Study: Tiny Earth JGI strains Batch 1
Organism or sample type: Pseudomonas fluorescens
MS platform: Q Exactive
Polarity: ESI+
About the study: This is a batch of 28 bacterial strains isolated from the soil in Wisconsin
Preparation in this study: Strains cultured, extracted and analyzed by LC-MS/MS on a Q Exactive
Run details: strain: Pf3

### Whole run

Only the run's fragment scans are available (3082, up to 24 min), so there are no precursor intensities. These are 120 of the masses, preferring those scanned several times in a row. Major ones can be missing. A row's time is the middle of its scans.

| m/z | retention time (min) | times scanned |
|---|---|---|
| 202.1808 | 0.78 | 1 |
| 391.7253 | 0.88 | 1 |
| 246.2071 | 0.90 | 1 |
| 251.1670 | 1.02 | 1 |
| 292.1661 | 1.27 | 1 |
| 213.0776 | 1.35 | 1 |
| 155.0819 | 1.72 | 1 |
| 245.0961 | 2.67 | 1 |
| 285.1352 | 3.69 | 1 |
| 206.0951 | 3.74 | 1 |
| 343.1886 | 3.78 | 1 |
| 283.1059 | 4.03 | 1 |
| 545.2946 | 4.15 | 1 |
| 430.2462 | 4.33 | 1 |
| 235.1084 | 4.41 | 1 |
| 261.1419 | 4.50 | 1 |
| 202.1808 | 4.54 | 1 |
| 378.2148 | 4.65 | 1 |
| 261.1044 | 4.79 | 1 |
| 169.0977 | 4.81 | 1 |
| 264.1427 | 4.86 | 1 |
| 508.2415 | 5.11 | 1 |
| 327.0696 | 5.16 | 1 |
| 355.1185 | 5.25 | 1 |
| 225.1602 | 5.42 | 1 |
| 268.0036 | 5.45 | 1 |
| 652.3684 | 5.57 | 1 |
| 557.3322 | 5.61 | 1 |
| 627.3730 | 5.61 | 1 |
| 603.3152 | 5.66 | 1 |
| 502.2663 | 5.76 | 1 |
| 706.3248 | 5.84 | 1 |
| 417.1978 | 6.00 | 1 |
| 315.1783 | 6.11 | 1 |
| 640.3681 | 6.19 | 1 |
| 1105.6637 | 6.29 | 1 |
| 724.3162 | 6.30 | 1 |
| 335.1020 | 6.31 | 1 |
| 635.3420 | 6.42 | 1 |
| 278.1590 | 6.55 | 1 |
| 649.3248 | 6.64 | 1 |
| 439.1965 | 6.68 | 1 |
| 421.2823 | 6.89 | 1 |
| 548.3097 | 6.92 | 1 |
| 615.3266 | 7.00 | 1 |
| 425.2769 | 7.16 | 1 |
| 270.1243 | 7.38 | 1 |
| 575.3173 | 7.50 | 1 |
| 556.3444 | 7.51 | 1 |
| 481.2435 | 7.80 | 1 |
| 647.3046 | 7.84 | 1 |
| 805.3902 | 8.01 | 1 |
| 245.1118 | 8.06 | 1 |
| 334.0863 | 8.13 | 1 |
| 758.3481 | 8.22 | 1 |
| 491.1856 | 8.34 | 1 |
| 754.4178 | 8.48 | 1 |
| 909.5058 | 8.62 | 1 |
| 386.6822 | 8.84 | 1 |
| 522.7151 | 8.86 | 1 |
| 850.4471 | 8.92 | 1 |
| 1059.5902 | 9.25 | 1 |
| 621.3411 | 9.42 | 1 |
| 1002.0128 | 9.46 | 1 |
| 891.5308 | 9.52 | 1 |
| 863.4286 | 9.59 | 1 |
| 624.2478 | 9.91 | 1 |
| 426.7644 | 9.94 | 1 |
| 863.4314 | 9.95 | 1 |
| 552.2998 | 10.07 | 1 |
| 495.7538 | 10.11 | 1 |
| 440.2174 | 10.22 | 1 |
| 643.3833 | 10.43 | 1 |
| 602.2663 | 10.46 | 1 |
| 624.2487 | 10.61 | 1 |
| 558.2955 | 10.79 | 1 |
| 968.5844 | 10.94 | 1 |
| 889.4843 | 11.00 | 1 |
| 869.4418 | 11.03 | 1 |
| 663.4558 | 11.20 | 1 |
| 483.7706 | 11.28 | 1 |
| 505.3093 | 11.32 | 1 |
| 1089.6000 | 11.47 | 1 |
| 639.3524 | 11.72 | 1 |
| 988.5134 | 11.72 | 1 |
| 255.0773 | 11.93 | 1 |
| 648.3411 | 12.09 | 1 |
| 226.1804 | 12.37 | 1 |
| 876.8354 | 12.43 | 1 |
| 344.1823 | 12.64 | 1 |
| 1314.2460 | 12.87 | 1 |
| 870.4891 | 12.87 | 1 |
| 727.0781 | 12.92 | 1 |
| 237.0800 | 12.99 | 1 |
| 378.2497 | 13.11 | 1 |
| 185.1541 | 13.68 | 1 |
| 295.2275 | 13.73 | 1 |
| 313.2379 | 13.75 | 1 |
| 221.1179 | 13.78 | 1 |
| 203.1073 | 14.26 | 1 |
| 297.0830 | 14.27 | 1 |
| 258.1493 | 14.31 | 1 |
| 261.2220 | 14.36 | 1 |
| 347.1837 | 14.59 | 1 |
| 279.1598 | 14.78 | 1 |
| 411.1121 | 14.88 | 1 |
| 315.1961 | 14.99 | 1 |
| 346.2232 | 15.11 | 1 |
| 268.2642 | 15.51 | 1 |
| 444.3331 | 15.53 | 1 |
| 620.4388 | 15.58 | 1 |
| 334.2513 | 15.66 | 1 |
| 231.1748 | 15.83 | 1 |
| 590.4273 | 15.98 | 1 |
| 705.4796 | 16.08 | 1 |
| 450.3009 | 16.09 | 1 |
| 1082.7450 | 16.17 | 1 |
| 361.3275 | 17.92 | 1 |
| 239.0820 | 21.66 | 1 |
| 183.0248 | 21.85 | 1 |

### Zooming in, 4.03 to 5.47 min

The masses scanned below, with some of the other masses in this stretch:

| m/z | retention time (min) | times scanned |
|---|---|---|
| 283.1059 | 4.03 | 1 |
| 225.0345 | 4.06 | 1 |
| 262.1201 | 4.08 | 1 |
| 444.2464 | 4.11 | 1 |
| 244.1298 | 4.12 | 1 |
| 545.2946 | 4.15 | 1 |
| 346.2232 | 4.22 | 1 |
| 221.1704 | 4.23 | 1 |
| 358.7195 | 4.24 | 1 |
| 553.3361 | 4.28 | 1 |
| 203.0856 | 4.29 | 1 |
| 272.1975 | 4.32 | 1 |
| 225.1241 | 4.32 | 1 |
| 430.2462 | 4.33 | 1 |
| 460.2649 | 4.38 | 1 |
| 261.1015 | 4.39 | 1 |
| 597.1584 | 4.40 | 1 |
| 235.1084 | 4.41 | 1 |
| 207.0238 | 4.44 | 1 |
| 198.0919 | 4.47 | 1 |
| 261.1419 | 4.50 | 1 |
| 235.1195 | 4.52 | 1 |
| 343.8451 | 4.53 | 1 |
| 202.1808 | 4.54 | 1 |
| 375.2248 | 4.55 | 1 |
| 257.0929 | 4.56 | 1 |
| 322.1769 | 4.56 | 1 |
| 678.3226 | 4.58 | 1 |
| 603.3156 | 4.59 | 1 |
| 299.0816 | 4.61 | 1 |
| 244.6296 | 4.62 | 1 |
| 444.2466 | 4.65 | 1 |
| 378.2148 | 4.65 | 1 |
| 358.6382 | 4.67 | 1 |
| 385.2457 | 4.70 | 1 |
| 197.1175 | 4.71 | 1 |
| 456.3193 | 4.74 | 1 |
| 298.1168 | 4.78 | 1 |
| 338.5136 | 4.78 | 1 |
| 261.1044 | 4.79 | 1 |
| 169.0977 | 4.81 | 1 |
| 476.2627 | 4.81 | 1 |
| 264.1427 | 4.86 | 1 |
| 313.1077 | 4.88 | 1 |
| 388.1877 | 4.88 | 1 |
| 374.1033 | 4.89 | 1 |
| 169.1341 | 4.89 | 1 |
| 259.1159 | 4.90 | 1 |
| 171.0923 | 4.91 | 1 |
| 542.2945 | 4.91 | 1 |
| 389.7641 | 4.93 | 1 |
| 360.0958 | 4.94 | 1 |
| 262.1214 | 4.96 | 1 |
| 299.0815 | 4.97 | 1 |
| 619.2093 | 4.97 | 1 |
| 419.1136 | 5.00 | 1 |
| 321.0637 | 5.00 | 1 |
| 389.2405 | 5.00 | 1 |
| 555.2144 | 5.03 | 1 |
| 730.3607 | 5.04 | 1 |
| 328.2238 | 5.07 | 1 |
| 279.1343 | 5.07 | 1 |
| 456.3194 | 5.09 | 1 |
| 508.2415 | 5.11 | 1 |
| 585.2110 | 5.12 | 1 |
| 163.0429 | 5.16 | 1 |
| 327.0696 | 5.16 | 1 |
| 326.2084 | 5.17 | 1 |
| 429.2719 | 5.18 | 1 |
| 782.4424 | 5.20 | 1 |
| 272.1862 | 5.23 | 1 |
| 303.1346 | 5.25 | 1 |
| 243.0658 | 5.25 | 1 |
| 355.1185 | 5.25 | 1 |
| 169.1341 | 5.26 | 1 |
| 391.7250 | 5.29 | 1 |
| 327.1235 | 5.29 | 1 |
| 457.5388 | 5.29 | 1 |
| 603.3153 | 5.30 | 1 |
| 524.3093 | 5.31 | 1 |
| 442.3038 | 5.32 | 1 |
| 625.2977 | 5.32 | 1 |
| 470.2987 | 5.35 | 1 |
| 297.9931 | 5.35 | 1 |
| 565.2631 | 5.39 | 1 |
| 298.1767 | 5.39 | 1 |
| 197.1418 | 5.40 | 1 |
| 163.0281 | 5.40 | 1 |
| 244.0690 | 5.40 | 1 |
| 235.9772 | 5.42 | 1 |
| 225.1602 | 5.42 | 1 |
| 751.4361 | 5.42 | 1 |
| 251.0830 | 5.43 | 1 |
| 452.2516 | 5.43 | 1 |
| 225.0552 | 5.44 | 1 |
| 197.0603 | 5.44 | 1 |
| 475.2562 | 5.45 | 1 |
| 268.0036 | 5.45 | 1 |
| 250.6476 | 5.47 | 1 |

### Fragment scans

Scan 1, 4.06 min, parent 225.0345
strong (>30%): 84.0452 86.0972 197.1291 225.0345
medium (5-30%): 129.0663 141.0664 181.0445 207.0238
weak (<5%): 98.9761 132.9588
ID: Precursor loses H2O to 207.0238. By mass alone: 84.0452 C4H6NO+. Often a marker: 84.0452 (glutamate or glutamine fragment); isomers are possible.

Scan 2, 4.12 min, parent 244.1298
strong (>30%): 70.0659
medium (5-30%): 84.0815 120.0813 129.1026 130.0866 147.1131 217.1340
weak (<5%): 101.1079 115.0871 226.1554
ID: Tentatively Pro-Gln, NC(=O)CCC(NC(=O)C1CCCN1)C(=O)O or a related isomer (C10H17N3O4, [M+H]+). Confidence 0.68. Class: Carboxylic acids and derivatives.
Peaks:
- 70.0659 C4H8N+
- 84.0815 C5H10N+
- 120.0813 C8H10N+
- 129.1026 C6H13N2O+
- 130.0866 C6H12NO2+
- 147.1131 C6H15N2O2+

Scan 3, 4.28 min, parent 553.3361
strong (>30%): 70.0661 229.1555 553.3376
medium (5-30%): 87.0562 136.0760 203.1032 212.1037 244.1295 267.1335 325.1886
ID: C26H45N6O7+; most likely C26H44N6O7 as [M+H]+. No structure assigned. A better scan would help confirm this. Confidence 0.91.
Peaks:
- 70.0661 C4H8N+
- 87.0562 C3H7N2O+
- 136.0760 C8H10NO+
- 203.1032 C8H15N2O4+
- 212.1037 C9H14N3O3+
- 229.1555 C11H21N2O3+
- 244.1295 C10H18N3O4+
- 325.1886 C15H25N4O4+
- 553.3376 C26H45N6O7+ (precursor)

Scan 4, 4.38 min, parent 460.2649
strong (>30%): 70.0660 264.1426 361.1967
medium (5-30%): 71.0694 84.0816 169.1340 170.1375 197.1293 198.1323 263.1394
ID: C24H35N4O5+; most likely C24H34N4O5 as [M+H]+. No structure assigned. What was isolated is the M+1 isotope of that ion. Confidence 0.79.

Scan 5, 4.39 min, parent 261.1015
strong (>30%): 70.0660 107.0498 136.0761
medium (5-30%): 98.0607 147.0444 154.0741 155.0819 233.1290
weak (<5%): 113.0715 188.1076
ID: By mass alone: 155.0819 C7H11N2O2+, 136.0761 C8H10NO+, 107.0498 C7H7O+, 98.0607 C5H8NO+. Often a marker: 136.0761 (tyrosine immonium); isomers are possible.

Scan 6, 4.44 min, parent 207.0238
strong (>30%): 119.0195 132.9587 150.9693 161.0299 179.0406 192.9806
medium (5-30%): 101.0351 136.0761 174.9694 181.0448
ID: By mass alone: 101.0351 C3H5N2O2+.

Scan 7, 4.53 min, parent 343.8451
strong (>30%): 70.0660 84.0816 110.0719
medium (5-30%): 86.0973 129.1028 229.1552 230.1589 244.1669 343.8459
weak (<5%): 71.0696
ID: By mass alone: 129.1028 C6H13N2O+, 110.0719 C5H8N3+, 84.0816 C5H10N+. Often a marker: 110.0719 (histidine immonium), 84.0816 (lysine or pipecolate immonium); isomers are possible.

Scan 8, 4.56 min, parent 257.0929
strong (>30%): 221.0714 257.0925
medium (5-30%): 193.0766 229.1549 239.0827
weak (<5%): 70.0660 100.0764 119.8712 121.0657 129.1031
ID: C14H13N2O3+; most likely C14H12N2O3 as [M+H]+. No structure assigned. Confidence 0.79.
Peaks:
- 193.0766 C13H9N2+
- 221.0714 C14H9N2O+
- 239.0827 C14H11N2O2+
- 257.0925 C14H13N2O3+ (precursor)

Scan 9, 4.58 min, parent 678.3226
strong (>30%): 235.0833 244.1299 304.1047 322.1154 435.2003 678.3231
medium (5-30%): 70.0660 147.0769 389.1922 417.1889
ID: Tentative composition C29H44N9O10+. Confidence 0.85.
Peaks:
- 70.0660 C4H8N+
- 147.0769 C5H11N2O3+
- 235.0833 C10H11N4O3+
- 244.1299 C10H18N3O4+
- 678.3231 C29H44N9O10+ (precursor)

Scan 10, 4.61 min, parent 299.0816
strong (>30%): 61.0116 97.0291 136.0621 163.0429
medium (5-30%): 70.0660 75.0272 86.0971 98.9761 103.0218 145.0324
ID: The ion is C11H15N4O4S+. Confidence 1.00. Class: 5'-deoxyribonucleosides.
Peaks:
- 61.0116 C2H5S+
- 70.0660 C4H8N+
- 75.0272 C3H7S+
- 86.0971 C5H12N+
- 97.0291 C5H5O2+
- 103.0218 C4H7OS+
- 145.0324 C6H9O2S+
- 163.0429 C6H11O3S+

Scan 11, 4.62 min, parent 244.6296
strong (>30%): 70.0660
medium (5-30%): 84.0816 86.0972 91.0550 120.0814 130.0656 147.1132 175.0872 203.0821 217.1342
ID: Unassigned.

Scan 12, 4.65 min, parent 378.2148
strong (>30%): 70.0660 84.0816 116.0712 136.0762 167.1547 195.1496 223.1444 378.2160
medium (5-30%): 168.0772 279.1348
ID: By mass alone: 168.0772 C7H10N3O2+, 167.1547 C10H19N2+, 136.0762 C8H10NO+, 116.0712 C5H10NO2+, 84.0816 C5H10N+. Often a marker: 136.0762 (tyrosine immonium), 84.0816 (lysine or pipecolate immonium); isomers are possible.

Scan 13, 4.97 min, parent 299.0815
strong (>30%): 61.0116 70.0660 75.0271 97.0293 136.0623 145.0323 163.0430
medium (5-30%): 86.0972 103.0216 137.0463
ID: [M+H]+ of C11H14N4O4S; probably 5'-Methylthioinosine, CSCC1OC(n2cnc3c(=O)[nH]cnc32)C(O)C1O or a near isomer. Confidence 0.89.
Possible structures for C11H14N4O4S [M+H]+ (probability):
- 5'-Methylthioinosine, CSCC1OC(n2cnc3c(=O)[nH]cnc32)C(O)C1O (0.45)
- CSC1OC(Cn2cnc3c(=O)[nH]cnc32)C(O)C1O (0.05)
- other (0.50)
Peaks:
- 61.0116 C2H5S+
- 70.0660 C4H8N+
- 75.0271 C3H7S+
- 86.0972 C5H12N+
- 97.0293 C5H5O2+
- 103.0216 C4H7OS+
- 137.0463 C5H5N4O+
- 145.0323 C6H9O2S+
- 163.0430 C6H11O3S+

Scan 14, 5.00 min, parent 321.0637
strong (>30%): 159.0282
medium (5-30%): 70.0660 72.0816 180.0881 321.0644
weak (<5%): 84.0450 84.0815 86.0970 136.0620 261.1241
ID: Comes out with scan 13, and together they fit one molecule, C11H14N4O4S, as [M+H]+ there and [M+Na]+ here. Tentatively 5'-Methylthioinosine, CSCC1OC(n2cnc3c(=O)[nH]cnc32)C(O)C1O (C11H14N4O4S, [M+Na]+). Confidence 0.52.
Possible structures for C11H14N4O4S [M+Na]+ (probability):
- 5'-Methylthioinosine, CSCC1OC(n2cnc3c(=O)[nH]cnc32)C(O)C1O (0.52)
- CC1(n2cnc3c(=O)[nH]cnc32)OC(CO)C(O)C1S (0.05)
- CSC1OC(Cn2cnc3c(=O)[nH]cnc32)C(O)C1O (0.04)
- other (0.39)
Peaks:
- 70.0660 C4H8N+
- 72.0816 C4H10N+
- 84.0450 C4H6NO+
- 159.0282 C5H4N4NaO+
- 321.0644 C11H14N4NaO4S+ (precursor)

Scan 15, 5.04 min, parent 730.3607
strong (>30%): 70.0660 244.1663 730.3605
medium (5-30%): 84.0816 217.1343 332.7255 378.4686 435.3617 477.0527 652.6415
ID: C35H52N7O8S+; most likely C35H51N7O8S as [M+H]+. No structure assigned. Confidence 0.92. Class: Carboxylic acids and derivatives. A better scan would help confirm this.
Peaks:
- 70.0660 C4H8N+
- 84.0816 C5H10N+
- 217.1343 C13H17N2O+
- 244.1663 C11H22N3O3+
- 730.3605 C35H52N7O8S+ (precursor)

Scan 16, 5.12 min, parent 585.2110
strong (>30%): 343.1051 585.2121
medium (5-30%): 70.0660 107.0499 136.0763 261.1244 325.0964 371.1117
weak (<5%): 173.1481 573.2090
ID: By mass alone: 136.0763 C8H10NO+, 107.0499 C7H7O+.

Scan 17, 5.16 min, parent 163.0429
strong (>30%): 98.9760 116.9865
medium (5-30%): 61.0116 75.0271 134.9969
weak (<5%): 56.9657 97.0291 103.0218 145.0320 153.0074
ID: Tentative composition C6H11O3S+. Much of the strong signal is not assigned to this ion.

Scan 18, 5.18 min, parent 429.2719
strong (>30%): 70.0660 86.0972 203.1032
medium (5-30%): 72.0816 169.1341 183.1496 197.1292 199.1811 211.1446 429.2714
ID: C20H37N4O6+; most likely C20H36N4O6 as [M+H]+. No structure assigned. Confidence 0.97. Class: Polypeptides.
Possible structures for C20H36N4O6 [M+H]+ (probability):
- CC(C)CC(N)C(=O)NC(CC(C)C)C(=O)N1CCCC1C(=O)NC(CO)C(=O)O (in silico) (0.05)
- CCC(C)C(NC(=O)C(N)CC(C)C)C(=O)N1CCCC1C(=O)NC(CO)C(=O)O (in silico) (0.05)
- CCC(C)C(N)C(=O)NC(C(=O)N1CCCC1C(=O)NC(CO)C(=O)O)C(C)CC (in silico) (0.03)
- other (0.87)
Peaks:
- 70.0660 C4H8N+
- 72.0816 C4H10N+
- 86.0972 C5H12N+
- 169.1341 C9H17N2O+
- 183.1496 C10H19N2O+
- 197.1292 C10H17N2O2+
- 199.1811 C11H23N2O+
- 203.1032 C8H15N2O4+
- 211.1446 C11H19N2O2+
- 429.2714 C20H37N4O6+ (precursor)

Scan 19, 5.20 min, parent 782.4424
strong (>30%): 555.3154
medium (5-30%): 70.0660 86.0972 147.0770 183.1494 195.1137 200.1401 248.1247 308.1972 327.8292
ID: Tentatively CCC(C)C(NC(=O)C(N)CC(N)=O)C(=O)N1CCCC1C(=O)N1CCCC1C(=O)NC(CC(C)C)C(=O)NC(C(=O)NC(CCC(N)=O)C(=O)O)C(C)O or a related isomer (C35H59N9O11, [M+H]+). Confidence 0.52.
Peaks:
- 70.0660 C4H8N+
- 86.0972 C5H12N+
- 147.0770 C5H11N2O3+
- 183.1494 C10H19N2O+
- 195.1137 C10H15N2O2+
- 200.1401 C9H18N3O2+
- 248.1247 C9H18N3O5+
- 308.1972 C16H26N3O3+
- 555.3154 C25H43N6O8+

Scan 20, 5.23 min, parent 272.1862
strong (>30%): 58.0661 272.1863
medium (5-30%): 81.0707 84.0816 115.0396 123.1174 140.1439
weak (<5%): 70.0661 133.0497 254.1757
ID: C14H26NO4+; most likely C14H25NO4 as [M+H]+. No structure assigned. Confidence 0.98. Class: Fatty Acyls.
Possible structures for C14H25NO4 [M+H]+ (probability):
- COC(=O)CCC(=O)OC1CC(C)(C)NC(C)(C)C1 (0.25)
- CC1(C)CC(OC(=O)CCCC(=O)O)CC(C)(C)N1 (0.23)
- CC(CC(=O)OC1CC(C)(C)NC(C)(C)C1)C(=O)O (0.04)
- other (0.48)
Peaks:
- 58.0661 C3H8N+
- 70.0661 C4H8N+
- 81.0707 C6H9+
- 84.0816 C5H10N+
- 115.0396 C5H7O3+
- 123.1174 C9H15+
- 140.1439 C9H18N+
- 272.1863 C14H26NO4+ (precursor)

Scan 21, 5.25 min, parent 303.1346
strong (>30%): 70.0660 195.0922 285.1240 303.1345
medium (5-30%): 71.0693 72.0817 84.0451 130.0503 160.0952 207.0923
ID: Tentatively Aspergillspin B, OCC(O)C(O)CC(O)c1nccc2c1[nH]c1ccccc12 (C16H18N2O4, [M+H]+). Confidence 0.52.
Possible structures for C16H18N2O4 [M+H]+ (probability):
- Aspergillspin B, OCC(O)C(O)CC(O)c1nccc2c1[nH]c1ccccc12 (0.52)
- other (0.48)
Peaks:
- 70.0660 C4H8N+
- 72.0817 C4H10N+
- 84.0451 C4H6NO+
- 130.0503 C5H8NO3+
- 195.0922 C13H11N2+
- 207.0923 C14H11N2+
- 285.1240 C16H17N2O3+
- 303.1345 C16H19N2O4+ (precursor)

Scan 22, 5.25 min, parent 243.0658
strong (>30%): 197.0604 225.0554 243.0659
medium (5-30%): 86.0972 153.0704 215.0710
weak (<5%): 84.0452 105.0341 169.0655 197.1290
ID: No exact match. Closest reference: 1-Hydroxyanthraquinone, O=C1c2ccccc2C(=O)c2c(O)cccc21 ([M+H]+ 225.0546), shifted by +18.0106 (+H2O). That gives C14H11O4+. The formula is firmer than the structure.
Peaks:
- 105.0341 C7H5O+
- 153.0704 C12H9+
- 169.0655 C12H9O+
- 197.0604 C13H9O2+
- 215.0710 C13H11O3+
- 225.0554 C14H9O3+
- 243.0659 C14H11O4+ (precursor)

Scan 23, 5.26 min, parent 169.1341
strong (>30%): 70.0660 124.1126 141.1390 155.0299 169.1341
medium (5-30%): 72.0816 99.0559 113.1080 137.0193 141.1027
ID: Tentative composition C9H17N2O+. Confidence 0.69.
Peaks:
- 70.0660 C4H8N+
- 72.0816 C4H10N+
- 99.0559 C4H7N2O+
- 113.1080 C6H13N2+
- 124.1126 C8H14N+
- 141.1027 C7H13N2O+
- 141.1390 C8H17N2+
- 169.1341 C9H17N2O+ (precursor)

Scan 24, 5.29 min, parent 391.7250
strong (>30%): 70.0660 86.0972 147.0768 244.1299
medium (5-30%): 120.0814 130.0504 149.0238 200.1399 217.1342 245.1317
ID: By mass alone: 147.0768 C5H11N2O3+, 130.0504 C5H8NO3+, 120.0814 C8H10N+, 86.0972 C5H12N+. Often a marker: 120.0814 (phenylalanine immonium), 86.0972 (leucine or isoleucine immonium); isomers are possible.

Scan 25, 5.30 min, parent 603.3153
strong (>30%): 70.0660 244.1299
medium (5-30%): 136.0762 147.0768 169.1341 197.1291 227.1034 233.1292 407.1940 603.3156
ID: Tentatively CC(C)C(N)C(=O)N1CCCC1C(=O)NC(Cc1ccc(O)cc1)C(=O)N1CCCC1C(=O)NC(CCC(N)=O)C(=O)O or a related isomer (C29H42N6O8, [M+H]+). Confidence 0.55. Class: Polypeptides.
Peaks:
- 70.0660 C4H8N+
- 136.0762 C8H10NO+
- 147.0768 C5H11N2O3+
- 169.1341 C9H17N2O+
- 197.1291 C10H17N2O2+
- 227.1034 C10H15N2O4+
- 233.1292 C13H17N2O2+
- 244.1299 C10H18N3O4+
- 407.1940 C19H27N4O6+
- 603.3156 C29H43N6O8+ (precursor)

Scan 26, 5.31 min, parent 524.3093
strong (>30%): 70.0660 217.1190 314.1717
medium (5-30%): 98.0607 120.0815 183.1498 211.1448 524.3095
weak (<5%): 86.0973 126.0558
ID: C25H42N5O7+; most likely C25H41N5O7 as [M+H]+. No structure assigned. Confidence 0.97. Class: Polypeptides.
Possible structures for C25H41N5O7 [M+H]+ (probability):
- CCC(C)C(NC(=O)C1CCCN1)C(=O)N1CCCC1C(=O)N1CCCC1C(=O)NC(C(=O)O)C(C)O (in silico) (0.13)
- other (0.87)
Peaks:
- 70.0660 C4H8N+
- 98.0607 C5H8NO+
- 120.0815 C8H10N+
- 126.0558 C6H8NO2+
- 183.1498 C10H19N2O+
- 211.1448 C11H19N2O2+
- 217.1190 C9H17N2O4+
- 314.1717 C14H24N3O5+
- 524.3095 C25H42N5O7+ (precursor)

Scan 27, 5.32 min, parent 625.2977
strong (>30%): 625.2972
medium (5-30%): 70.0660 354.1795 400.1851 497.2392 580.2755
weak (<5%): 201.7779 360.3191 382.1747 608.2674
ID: Comes out with scan 25, and the two masses fit one molecule, C29H42N6O8, as [M+H]+ there and [M+Na]+ here. So this ion is probably C29H42N6NaO8+.
Peaks:
- 70.0660 C4H8N+
- 497.2392 C24H34N4NaO6+
- 580.2755 C28H39N5NaO7+
- 625.2972 C29H42N6NaO8+ (precursor)

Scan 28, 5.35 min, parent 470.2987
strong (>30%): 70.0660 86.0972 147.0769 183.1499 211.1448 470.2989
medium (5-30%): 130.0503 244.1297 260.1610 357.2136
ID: C22H40N5O6+; most likely C22H39N5O6 as [M+H]+. No structure assigned. Confidence 0.98. Class: Polypeptides.
Peaks:
- 70.0660 C4H8N+
- 86.0972 C5H12N+
- 130.0503 C5H8NO3+
- 147.0769 C5H11N2O3+
- 183.1499 C10H19N2O+
- 211.1448 C11H19N2O2+
- 244.1297 C10H18N3O4+
- 260.1610 C11H22N3O4+
- 357.2136 C16H29N4O5+
- 470.2989 C22H40N5O6+ (precursor)

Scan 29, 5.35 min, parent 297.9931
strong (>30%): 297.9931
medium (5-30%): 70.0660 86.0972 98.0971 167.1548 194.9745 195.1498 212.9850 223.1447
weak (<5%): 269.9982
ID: Precursor loses CO to 269.9982. By mass alone: 86.0972 C5H12N+. Often a marker: 86.0972 (leucine or isoleucine immonium); isomers are possible.

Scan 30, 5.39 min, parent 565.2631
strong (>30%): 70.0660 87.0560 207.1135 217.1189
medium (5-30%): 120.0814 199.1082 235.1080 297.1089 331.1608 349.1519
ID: C25H37N6O9+; most likely C25H36N6O9 as [M+H]+. No structure assigned. Confidence 0.99.
Possible structures for C25H36N6O9 [M+H]+ (probability):
- CC(O)C(NC(=O)C1CCCN1C(=O)C(CC(N)=O)NC(=O)C(Cc1ccccc1)NC(=O)C(N)CO)C(=O)O (in silico) (0.19)
- other (0.81)
Peaks:
- 70.0660 C4H8N+
- 87.0560 C3H7N2O+
- 120.0814 C8H10N+
- 199.1082 C9H15N2O3+
- 207.1135 C11H15N2O2+
- 217.1189 C9H17N2O4+
- 235.1080 C12H15N2O3+
- 297.1089 C13H17N2O6+
- 349.1519 C16H21N4O5+

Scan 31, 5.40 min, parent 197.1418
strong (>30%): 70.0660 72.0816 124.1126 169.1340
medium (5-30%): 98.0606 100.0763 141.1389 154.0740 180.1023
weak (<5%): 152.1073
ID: By mass alone: 169.1340 C9H17N2O+, 141.1389 C8H17N2+, 124.1126 C8H14N+, 100.0763 C5H10NO+, 98.0606 C5H8NO+.

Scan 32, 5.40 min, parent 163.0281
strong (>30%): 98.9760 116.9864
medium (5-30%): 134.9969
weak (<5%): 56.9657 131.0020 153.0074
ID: Reads as inorganic or metal-containing ion. Confidence 0.80.

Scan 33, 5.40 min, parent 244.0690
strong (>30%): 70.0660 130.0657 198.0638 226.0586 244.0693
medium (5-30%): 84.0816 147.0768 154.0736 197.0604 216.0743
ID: Precursor loses H2O to 226.0586, CO to 216.0743, CH2O2 to 198.0638. By mass alone: 147.0768 C5H11N2O3+.

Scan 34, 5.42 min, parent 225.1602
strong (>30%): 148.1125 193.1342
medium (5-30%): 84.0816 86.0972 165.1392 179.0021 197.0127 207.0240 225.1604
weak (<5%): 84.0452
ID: The ion is C12H21N2O2+. Confidence 0.96.
Peaks:
- 84.0816 C5H10N+
- 86.0972 C5H12N+
- 148.1125 C10H14N+
- 165.1392 C10H17N2+
- 193.1342 C11H17N2O+
- 225.1604 C12H21N2O2+ (precursor)

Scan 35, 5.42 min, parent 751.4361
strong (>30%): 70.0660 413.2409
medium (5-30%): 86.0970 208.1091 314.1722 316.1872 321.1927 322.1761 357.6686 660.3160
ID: C35H59N8O10+; most likely C35H58N8O10 as [M+H]+. No structure assigned. Confidence 0.88. Class: Polypeptides.
Peaks:
- 70.0660 C4H8N+
- 86.0970 C5H12N+
- 208.1091 C10H14N3O2+
- 314.1722 C14H24N3O5+
- 316.1872 C14H26N3O5+
- 322.1761 C14H22N6O3+•

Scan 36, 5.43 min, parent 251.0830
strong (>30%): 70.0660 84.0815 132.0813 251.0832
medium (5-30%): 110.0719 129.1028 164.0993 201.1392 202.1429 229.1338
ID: Tentatively cyclo(methionylpropyl), CSCCC1NC(=O)C2CCCN2C1=O or a related isomer (C10H16N2O2S, [M+Na]+). This ion alone may not settle the call. Confidence 0.55.
Peaks:
- 70.0660 C4H8N+
- 84.0815 C5H10N+
- 129.1028 C6H13N2O+
- 132.0813 C9H10N+
- 251.0832 C10H16N2NaO2S+ (precursor)

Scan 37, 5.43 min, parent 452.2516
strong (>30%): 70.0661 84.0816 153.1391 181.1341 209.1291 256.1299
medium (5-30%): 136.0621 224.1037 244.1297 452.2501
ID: By mass alone: 153.1391 C9H17N2+, 136.0621 C5H6N5+, 84.0816 C5H10N+. Often a marker: 84.0816 (lysine or pipecolate immonium); isomers are possible. Tentative formulas, best first: C21H34N5O6+, score 0.15.

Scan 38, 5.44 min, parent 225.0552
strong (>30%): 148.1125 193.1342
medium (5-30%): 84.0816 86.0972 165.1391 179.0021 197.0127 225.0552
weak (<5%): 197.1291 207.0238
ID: By mass alone: 86.0972 C5H12N+, 84.0816 C5H10N+.

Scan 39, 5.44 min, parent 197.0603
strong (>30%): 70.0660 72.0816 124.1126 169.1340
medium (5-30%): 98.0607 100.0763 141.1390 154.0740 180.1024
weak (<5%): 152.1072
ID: By mass alone: 100.0763 C5H10NO+.

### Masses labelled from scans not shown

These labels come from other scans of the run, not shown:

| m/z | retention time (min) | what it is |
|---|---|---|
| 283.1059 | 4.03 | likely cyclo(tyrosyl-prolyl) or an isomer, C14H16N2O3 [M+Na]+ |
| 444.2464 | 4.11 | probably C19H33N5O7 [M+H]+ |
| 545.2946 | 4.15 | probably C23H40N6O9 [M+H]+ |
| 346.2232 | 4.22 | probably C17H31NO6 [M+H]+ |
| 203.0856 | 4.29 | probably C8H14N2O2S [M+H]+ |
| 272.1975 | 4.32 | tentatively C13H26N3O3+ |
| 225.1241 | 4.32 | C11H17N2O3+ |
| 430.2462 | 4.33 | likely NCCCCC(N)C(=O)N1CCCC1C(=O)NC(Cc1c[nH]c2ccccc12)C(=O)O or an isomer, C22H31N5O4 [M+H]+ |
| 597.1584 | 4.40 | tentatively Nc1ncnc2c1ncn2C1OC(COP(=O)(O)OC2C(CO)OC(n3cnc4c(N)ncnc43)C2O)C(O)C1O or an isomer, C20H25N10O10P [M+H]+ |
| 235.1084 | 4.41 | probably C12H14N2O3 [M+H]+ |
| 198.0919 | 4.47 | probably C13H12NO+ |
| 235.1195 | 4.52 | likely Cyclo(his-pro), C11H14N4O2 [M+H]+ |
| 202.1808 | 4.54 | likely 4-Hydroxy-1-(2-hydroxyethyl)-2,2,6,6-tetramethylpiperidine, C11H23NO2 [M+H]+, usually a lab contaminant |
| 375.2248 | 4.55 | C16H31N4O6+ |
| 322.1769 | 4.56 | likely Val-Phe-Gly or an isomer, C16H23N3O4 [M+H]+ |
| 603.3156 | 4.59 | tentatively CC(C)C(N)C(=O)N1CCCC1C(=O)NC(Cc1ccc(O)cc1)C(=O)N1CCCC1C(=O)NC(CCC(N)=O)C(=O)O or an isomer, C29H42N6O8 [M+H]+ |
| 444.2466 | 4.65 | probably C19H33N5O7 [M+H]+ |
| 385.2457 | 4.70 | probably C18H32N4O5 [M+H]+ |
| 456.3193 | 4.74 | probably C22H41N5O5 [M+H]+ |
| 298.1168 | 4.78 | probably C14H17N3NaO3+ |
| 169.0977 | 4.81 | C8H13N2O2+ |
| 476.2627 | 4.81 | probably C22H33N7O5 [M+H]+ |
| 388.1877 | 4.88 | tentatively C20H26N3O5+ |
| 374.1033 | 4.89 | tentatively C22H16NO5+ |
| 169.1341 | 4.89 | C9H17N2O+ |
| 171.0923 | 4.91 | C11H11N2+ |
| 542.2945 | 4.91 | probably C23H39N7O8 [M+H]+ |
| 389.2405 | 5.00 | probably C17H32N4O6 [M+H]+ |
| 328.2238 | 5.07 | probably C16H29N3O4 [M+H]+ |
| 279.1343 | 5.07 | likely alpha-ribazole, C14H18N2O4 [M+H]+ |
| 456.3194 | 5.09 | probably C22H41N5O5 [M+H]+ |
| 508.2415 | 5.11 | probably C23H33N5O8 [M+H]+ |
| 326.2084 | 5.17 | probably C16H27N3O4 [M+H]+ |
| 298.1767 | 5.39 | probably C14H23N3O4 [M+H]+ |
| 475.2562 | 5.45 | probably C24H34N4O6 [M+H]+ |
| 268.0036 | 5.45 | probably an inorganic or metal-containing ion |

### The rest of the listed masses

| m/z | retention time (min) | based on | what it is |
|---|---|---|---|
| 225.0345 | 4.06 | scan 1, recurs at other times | unassigned (perhaps background, or a peak's tail) |
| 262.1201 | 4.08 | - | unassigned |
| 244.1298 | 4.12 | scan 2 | tentatively Pro-Gln or an isomer, C10H17N3O4 [M+H]+ |
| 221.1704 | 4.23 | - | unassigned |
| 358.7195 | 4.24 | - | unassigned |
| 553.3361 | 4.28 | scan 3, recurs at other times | probably C26H44N6O7 [M+H]+ (perhaps background, or a peak's tail) |
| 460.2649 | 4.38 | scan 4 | perhaps an isotope peak of C24H35N4O5+ |
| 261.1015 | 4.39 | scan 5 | unassigned |
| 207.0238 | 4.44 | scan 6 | unassigned |
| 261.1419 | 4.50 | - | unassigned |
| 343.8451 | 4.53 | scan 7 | unassigned |
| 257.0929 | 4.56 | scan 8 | probably C14H12N2O3 [M+H]+ |
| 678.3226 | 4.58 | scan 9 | tentatively C29H44N9O10+ |
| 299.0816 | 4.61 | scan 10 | C11H15N4O4S+ |
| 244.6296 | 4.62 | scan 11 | unassigned |
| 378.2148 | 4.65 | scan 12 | unassigned |
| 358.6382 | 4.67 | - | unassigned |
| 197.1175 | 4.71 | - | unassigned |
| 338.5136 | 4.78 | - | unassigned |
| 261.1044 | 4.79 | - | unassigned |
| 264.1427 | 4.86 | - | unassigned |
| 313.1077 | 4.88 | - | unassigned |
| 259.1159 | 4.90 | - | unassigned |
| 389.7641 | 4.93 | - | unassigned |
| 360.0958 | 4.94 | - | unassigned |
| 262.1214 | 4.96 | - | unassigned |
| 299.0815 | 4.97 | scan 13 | likely 5'-Methylthioinosine or an isomer, C11H14N4O4S [M+H]+ |
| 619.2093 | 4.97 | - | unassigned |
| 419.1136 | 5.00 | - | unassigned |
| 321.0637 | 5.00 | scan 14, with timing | probably [M+Na]+ of the molecule that gives 299.0815 (likely 5'-Methylthioinosine or an isomer) |
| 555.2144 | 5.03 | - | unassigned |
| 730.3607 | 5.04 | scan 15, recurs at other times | probably C35H51N7O8S [M+H]+ (perhaps background, or a peak's tail) |
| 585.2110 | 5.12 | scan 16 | unassigned |
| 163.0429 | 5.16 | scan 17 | tentatively C6H11O3S+ (the spectrum may be mixed) |
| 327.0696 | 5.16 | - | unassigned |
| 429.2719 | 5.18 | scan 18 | probably C20H36N4O6 [M+H]+ |
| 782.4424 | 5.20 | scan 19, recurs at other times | tentatively CCC(C)C(NC(=O)C(N)CC(N)=O)C(=O)N1CCCC1C(=O)N1CCCC1C(=O)NC(CC(C)C)C(=O)NC(C(=O)NC(CCC(N)=O)C(=O)O)C(C)O or an isomer, C35H59N9O11 [M+H]+ (perhaps background, or a peak's tail) |
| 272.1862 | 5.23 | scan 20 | probably C14H25NO4 [M+H]+ |
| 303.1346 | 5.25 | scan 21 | tentatively Aspergillspin B, C16H18N2O4 [M+H]+ |
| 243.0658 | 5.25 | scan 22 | C14H11O4+ |
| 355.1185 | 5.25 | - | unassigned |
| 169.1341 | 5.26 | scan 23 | tentatively C9H17N2O+ |
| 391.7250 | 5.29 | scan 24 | unassigned |
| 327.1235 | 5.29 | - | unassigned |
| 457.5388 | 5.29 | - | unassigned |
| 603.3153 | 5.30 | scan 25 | tentatively CC(C)C(N)C(=O)N1CCCC1C(=O)NC(Cc1ccc(O)cc1)C(=O)N1CCCC1C(=O)NC(CCC(N)=O)C(=O)O or an isomer, C29H42N6O8 [M+H]+ |
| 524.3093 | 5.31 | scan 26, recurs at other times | probably C25H41N5O7 [M+H]+ (perhaps background, or a peak's tail) |
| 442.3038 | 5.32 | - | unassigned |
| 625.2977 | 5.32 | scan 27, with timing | probably [M+Na]+ of the molecule that gives 603.3153 (C29H42N6O8) |
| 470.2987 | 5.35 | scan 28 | probably C22H39N5O6 [M+H]+ |
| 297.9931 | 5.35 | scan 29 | unassigned |
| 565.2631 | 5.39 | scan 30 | probably C25H36N6O9 [M+H]+ |
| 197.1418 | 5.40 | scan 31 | unassigned |
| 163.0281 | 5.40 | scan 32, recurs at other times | probably an inorganic or metal-containing ion (perhaps background, or a peak's tail) |
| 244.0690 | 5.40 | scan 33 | unassigned |
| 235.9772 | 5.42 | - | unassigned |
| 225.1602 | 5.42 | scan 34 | C12H21N2O2+ |
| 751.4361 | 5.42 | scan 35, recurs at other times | probably C35H58N8O10 [M+H]+ (perhaps background, or a peak's tail) |
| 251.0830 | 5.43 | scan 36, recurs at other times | tentatively cyclo(methionylpropyl) or an isomer, C10H16N2O2S [M+Na]+ (perhaps background, or a peak's tail) |
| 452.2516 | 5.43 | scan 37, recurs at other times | unassigned (perhaps background, or a peak's tail) |
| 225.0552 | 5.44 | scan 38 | unassigned |
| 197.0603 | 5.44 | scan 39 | unassigned |
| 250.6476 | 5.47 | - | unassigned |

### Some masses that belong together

- At 4.97 min, 2 masses probably come from one molecule, likely 5'-Methylthioinosine or an isomer (C11H14N4O4S): 299.0815 [M+H]+ and 321.0637 [M+Na]+.
- At 5.30 min, 2 masses probably come from one molecule, tentatively CC(C)C(N)C(=O)N1CCCC1C(=O)NC(Cc1ccc(O)cc1)C(=O)N1CCCC1C(=O)NC(CCC(N)=O)C(=O)O or an isomer (C29H42N6O8): 603.3153 [M+H]+ and 625.2977 [M+Na]+.